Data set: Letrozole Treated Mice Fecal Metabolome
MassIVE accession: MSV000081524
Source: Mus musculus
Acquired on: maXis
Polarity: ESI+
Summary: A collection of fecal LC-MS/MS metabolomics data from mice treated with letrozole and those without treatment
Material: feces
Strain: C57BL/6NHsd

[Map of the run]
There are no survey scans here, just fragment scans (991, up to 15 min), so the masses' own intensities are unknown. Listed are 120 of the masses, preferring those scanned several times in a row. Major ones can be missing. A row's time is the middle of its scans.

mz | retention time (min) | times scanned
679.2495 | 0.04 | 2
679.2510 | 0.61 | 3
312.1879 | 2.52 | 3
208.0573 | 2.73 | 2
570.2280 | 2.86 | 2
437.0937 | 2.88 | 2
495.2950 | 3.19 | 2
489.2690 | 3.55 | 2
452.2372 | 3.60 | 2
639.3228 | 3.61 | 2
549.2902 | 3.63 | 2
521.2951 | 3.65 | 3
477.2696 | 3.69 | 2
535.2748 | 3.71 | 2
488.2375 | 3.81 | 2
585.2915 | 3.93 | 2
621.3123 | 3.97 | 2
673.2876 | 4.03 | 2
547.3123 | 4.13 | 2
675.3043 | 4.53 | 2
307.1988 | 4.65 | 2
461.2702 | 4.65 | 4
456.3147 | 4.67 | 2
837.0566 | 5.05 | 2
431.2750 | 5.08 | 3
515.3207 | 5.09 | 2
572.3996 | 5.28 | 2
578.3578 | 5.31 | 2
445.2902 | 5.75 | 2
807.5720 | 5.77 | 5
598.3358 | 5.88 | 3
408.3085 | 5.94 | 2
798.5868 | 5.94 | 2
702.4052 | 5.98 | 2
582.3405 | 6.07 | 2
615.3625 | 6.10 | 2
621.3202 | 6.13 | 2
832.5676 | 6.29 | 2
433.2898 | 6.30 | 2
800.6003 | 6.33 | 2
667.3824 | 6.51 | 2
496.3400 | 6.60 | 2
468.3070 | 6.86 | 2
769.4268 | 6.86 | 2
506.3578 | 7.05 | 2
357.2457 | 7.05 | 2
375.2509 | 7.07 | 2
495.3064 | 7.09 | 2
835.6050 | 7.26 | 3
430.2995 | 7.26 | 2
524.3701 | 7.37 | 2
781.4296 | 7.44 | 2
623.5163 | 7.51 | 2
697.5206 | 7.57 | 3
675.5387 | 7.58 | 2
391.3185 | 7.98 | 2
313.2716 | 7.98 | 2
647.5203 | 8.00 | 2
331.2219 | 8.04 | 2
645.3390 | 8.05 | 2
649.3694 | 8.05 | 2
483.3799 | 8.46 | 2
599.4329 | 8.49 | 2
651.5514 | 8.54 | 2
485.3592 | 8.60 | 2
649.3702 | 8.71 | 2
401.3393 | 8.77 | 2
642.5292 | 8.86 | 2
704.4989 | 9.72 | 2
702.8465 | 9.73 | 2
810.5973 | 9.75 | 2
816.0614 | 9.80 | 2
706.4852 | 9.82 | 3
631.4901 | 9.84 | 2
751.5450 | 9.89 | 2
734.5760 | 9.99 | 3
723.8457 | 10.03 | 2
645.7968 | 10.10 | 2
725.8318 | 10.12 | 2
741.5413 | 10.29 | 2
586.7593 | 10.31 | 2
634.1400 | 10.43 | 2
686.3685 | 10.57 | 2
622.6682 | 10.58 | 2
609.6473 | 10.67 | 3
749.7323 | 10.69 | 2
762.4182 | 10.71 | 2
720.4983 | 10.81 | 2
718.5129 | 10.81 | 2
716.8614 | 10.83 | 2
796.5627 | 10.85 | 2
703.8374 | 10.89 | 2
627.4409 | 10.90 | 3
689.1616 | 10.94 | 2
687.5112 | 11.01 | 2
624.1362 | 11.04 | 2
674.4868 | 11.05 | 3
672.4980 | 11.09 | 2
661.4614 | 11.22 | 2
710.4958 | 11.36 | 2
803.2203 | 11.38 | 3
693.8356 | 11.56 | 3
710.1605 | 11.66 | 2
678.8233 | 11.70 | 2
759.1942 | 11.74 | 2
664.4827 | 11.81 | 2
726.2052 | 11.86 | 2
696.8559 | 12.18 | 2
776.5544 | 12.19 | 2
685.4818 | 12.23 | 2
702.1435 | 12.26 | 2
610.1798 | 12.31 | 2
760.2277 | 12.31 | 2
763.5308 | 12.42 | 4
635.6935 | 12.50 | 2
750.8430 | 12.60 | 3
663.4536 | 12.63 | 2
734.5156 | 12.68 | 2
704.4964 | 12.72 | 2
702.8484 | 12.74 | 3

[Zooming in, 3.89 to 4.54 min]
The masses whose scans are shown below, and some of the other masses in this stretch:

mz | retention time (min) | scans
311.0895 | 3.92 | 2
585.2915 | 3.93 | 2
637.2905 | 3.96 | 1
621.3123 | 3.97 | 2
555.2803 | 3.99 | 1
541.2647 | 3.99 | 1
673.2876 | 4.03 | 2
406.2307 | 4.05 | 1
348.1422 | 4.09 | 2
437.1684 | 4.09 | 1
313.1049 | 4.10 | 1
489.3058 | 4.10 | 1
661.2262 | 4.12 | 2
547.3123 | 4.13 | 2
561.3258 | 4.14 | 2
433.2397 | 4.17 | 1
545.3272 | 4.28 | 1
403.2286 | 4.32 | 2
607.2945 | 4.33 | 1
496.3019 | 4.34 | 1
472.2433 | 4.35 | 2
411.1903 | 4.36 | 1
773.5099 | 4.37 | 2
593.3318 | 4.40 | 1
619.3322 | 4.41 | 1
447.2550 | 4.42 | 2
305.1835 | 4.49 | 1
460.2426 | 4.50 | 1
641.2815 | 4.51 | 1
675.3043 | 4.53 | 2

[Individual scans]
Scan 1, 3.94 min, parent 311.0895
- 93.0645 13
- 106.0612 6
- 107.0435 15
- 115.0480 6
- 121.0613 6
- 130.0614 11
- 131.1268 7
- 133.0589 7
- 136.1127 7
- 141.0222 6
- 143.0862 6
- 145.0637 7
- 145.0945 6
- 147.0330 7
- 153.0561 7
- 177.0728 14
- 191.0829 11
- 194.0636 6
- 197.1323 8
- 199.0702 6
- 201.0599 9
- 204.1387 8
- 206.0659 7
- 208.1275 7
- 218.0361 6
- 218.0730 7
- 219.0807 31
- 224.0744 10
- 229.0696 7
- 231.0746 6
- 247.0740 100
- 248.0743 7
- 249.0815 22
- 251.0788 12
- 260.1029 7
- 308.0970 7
Ion formula C18H15O5+; adduct and structure open. A better scan would help confirm this.

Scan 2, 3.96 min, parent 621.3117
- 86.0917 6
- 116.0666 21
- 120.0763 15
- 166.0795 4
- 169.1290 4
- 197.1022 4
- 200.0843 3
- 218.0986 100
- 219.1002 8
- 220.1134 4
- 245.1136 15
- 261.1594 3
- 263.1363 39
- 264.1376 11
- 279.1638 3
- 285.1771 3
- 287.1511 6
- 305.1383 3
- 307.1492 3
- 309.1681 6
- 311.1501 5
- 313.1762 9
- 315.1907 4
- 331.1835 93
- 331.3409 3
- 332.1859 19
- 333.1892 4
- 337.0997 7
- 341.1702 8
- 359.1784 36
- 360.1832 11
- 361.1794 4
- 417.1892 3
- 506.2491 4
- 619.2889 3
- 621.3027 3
Likely formula C30H44N4O10 ([M+H]+, ion C30H45N4O10+). Estimated probability 0.85.
Peaks:
120.0763 C3H10N3O2+
245.1136 C15H17O3+
263.1363 C14H19N2O3+
311.1501 C22H19N2+
313.1762 C20H25O3+
331.1835 C15H27N2O6+
359.1784 C16H27N2O7+
621.3027 precursor

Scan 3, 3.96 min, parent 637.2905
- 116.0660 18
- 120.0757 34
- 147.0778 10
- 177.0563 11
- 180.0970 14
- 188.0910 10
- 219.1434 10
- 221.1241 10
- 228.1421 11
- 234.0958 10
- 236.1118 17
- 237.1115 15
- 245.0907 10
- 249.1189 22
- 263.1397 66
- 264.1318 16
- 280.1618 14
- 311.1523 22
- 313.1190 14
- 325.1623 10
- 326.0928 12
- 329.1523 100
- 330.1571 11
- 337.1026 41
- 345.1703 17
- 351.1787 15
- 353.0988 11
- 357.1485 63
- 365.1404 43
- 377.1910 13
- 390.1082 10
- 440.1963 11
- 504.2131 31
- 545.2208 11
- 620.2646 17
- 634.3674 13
Tentative formulas, best first: C26H45N4O14+ 0.63. If C26H45N4O14+: assigned product ions: 545.2208 C19H37N4O14+, 504.2131 C21H34N3O11+, 440.1963 C20H30N3O8+, 390.1082 C14H20N3O10+, 377.1910 C21H29O6+, 365.1404 C15H25O10+, 353.0988 C8H21N2O13+, 351.1787 C19H27O6+, 280.1618 C14H22N3O3+, 264.1318 C13H18N3O3+, 263.1397 C19H19O+, 249.1189 C13H17N2O3+, 245.0907 C13H13N2O3+, 237.1115 C14H13N4+, 236.1118 C9H18NO6+, 234.0958 C9H16NO6+, 219.1434 C8H19N4O3+, 120.0757 C3H10N3O2+. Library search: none.

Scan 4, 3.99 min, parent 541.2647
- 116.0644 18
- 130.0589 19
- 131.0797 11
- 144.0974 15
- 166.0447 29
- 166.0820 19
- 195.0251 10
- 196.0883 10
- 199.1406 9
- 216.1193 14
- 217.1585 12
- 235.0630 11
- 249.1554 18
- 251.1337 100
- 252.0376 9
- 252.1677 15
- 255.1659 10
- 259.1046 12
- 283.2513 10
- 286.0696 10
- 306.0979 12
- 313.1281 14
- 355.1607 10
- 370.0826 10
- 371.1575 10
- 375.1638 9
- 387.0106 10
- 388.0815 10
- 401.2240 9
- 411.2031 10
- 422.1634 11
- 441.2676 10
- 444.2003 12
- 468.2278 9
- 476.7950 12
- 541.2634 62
Mass differences fit C12H20O10 to 217.1585. By mass alone: 131.0797 C5H11N2O2+. Formula: undetermined. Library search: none.

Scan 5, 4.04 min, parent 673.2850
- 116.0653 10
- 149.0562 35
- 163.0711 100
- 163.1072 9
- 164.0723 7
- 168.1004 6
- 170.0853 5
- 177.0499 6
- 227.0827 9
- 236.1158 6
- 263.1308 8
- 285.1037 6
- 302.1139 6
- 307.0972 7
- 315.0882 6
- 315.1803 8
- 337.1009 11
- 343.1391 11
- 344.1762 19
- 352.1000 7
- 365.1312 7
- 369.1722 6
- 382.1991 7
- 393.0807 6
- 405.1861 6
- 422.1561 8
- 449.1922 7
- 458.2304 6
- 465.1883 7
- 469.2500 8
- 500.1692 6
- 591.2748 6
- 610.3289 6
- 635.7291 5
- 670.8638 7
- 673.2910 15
Formula: undetermined. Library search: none.

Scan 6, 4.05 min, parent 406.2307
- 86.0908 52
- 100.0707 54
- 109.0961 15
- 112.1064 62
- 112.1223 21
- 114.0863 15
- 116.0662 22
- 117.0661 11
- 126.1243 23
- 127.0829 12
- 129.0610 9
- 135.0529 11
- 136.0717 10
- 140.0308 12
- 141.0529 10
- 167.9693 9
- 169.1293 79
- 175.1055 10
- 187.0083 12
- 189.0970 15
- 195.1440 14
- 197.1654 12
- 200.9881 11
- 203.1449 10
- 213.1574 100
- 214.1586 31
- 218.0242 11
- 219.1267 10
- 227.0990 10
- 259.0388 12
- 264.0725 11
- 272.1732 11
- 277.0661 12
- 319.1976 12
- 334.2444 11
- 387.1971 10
Ion formula probably C21H32N3O5+. A better scan would help confirm this.

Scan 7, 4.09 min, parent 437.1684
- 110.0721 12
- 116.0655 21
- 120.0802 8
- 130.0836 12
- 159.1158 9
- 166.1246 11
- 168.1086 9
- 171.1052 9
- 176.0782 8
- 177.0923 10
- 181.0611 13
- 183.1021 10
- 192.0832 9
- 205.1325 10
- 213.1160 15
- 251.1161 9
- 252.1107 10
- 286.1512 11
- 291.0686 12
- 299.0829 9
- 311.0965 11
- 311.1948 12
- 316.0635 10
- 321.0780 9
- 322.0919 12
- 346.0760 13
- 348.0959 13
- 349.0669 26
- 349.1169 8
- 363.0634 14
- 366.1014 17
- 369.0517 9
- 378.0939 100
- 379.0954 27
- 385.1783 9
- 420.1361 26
Mass differences fit C3H9N to 378.0939. By mass alone: 159.1158 C12H15+, 120.0802 C8H10N+. Formula: undetermined. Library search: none.

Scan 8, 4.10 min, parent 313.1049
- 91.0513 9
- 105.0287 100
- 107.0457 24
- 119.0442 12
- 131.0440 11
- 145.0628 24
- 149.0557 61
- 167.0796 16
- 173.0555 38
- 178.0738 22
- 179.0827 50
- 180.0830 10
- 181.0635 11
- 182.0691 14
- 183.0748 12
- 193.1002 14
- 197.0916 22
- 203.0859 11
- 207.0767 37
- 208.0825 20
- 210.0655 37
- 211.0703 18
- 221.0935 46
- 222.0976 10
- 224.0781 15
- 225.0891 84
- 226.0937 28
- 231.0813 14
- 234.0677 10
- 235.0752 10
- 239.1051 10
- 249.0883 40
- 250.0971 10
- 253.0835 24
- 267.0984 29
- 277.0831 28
Ion formula probably C18H17O5+.

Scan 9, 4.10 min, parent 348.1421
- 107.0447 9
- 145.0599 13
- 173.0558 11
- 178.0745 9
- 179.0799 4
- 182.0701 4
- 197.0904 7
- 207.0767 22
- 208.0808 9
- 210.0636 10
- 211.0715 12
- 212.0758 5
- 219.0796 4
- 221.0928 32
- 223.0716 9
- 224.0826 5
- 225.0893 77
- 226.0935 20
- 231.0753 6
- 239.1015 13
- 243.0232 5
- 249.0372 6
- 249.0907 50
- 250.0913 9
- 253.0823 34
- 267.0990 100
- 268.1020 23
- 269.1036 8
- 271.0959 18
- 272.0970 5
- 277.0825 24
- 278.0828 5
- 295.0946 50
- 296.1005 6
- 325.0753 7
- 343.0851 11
Likely formula C18H18O6 ([M+NH4]+, ion C18H22NO6+). Estimated probability 0.97.
Peaks:
211.0715 C14H11O2+
221.0928 C16H13O+
223.0716 C15H11O2+
225.0893 C15H13O2+
249.0372 C12H9O6+
253.0823 C16H13O3+
267.0990 C17H15O3+
277.0825 C18H13O3+
295.0946 C18H15O4+

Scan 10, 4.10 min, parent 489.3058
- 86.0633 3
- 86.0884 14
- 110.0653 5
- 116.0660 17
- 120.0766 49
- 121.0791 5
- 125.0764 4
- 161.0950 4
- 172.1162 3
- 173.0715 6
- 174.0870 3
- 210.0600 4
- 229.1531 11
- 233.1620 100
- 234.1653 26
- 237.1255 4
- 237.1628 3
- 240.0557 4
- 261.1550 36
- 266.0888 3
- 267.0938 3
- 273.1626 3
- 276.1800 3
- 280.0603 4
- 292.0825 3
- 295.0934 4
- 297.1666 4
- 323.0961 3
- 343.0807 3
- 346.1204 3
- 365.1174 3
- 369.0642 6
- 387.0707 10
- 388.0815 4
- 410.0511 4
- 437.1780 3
Likely formula C26H40N4O5 ([M+H]+, ion C26H41N4O5+). Estimated probability 0.80.
Peaks:
229.1531 C11H21N2O3+
233.1620 C14H21N2O+
237.1255 C17H17O+

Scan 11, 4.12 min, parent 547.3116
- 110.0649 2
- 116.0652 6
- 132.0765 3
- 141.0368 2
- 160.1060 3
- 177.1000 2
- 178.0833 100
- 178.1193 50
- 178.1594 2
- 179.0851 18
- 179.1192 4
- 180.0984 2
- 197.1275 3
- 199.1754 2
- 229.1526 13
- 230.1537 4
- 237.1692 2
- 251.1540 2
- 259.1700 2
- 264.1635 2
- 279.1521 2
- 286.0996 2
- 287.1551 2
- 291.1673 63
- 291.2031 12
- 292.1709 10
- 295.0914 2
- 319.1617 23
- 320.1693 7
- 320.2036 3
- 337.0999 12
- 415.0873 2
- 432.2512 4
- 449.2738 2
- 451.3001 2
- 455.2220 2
Likely formula C28H42N4O7 ([M+H]+, ion C28H43N4O7+). A better scan would help confirm this. Estimated probability 0.86.
Peaks:
178.1193 C9H14N4+•
229.1526 C11H21N2O3+
291.1673 C16H23N2O3+
291.2031 C17H27N2O2+
319.1617 C17H23N2O4+
337.0999 C15H17N2O7+

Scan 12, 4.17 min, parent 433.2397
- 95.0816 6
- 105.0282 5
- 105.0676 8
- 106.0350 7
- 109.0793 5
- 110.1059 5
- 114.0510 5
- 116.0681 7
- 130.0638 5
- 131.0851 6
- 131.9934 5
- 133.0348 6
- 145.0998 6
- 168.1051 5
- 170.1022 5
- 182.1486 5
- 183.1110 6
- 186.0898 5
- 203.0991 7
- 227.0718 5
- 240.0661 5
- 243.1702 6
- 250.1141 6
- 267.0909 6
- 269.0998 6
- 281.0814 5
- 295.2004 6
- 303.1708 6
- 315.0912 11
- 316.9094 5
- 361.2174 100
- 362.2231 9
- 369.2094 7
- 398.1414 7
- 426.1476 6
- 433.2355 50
By mass alone: 145.0998 C11H13+, 131.0851 C10H11+, 130.0638 C9H8N+. Formula: undetermined. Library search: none.

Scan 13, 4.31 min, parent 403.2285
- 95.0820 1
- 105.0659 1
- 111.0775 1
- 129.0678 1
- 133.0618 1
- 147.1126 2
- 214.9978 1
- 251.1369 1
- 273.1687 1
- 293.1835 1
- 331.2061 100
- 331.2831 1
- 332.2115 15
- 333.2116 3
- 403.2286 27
Likely formula C18H36O8 ([M+Na]+, ion C18H36NaO8+). Estimated probability 0.96.
Structure candidates for C18H36O8 [M+Na]+, most likely first:
0.24 CCC(C)COCCOCCOCCOCCOCCOCCC(=O)O
0.23 CC(O)COC(C)COC(C)COC(C)COC(C)COCCC(=O)O
0.04 CCCCCOCCOCCOCCOCCOCCOCCC(=O)O
0.49 something else

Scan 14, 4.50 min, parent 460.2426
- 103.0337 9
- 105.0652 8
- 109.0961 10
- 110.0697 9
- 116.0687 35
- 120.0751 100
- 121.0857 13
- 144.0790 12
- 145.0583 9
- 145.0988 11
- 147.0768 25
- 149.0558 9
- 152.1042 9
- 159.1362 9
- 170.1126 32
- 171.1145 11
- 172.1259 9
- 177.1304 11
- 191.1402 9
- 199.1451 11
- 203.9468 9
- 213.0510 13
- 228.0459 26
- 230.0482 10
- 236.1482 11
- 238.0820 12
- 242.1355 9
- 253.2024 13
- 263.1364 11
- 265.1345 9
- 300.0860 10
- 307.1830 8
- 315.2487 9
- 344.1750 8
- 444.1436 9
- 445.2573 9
By mass alone: 145.0583 C5H9N2O3+, 144.0790 C10H10N+, 116.0687 C5H10NO2+. Formula: undetermined. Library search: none.

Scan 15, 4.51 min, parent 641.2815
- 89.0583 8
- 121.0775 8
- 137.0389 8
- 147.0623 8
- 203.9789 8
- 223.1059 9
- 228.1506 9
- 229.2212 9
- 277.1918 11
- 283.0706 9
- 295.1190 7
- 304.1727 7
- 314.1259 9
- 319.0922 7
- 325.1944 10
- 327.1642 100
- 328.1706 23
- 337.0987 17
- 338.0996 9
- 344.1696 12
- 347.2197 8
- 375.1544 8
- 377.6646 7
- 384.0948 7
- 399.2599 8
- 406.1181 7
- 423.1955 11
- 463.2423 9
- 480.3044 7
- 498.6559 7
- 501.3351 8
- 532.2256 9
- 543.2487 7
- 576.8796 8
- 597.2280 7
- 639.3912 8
By mass alone: 89.0583 C4H9O2+. Formula: undetermined. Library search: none.

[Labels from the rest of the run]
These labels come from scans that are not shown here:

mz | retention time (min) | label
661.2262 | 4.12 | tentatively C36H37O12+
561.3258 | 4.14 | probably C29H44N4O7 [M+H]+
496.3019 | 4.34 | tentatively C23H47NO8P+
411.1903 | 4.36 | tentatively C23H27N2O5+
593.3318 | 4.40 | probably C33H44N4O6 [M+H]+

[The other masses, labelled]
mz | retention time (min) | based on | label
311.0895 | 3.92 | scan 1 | probably C18H15O5+
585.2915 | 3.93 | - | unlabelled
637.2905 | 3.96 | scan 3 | unlabelled
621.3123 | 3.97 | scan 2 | probably C30H44N4O10 [M+H]+
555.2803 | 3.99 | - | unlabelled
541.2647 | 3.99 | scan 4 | unlabelled
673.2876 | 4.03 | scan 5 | unlabelled
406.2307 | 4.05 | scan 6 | tentatively C21H32N3O5+
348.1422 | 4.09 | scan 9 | probably C18H18O6 [M+NH4]+
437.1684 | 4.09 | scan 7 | unlabelled
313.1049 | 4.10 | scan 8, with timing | probably [M+H-H2O]+ of the molecule that gives 348.1422 (C18H18O6)
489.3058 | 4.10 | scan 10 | probably C26H40N4O5 [M+H]+
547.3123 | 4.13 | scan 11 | probably C28H42N4O7 [M+H]+
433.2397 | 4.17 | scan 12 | unlabelled
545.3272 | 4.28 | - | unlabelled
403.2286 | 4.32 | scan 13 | probably C18H36O8 [M+Na]+
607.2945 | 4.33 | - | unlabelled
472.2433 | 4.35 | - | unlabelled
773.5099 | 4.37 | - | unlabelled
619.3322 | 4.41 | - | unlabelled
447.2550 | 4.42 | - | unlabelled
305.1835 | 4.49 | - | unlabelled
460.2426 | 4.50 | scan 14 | unlabelled
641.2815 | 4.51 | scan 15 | unlabelled
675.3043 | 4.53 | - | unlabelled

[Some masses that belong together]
- At 4.09 min, 2 masses probably come from one molecule, C18H18O6: 348.1422 [M+NH4]+ and 313.1049 [M+H-H2O]+.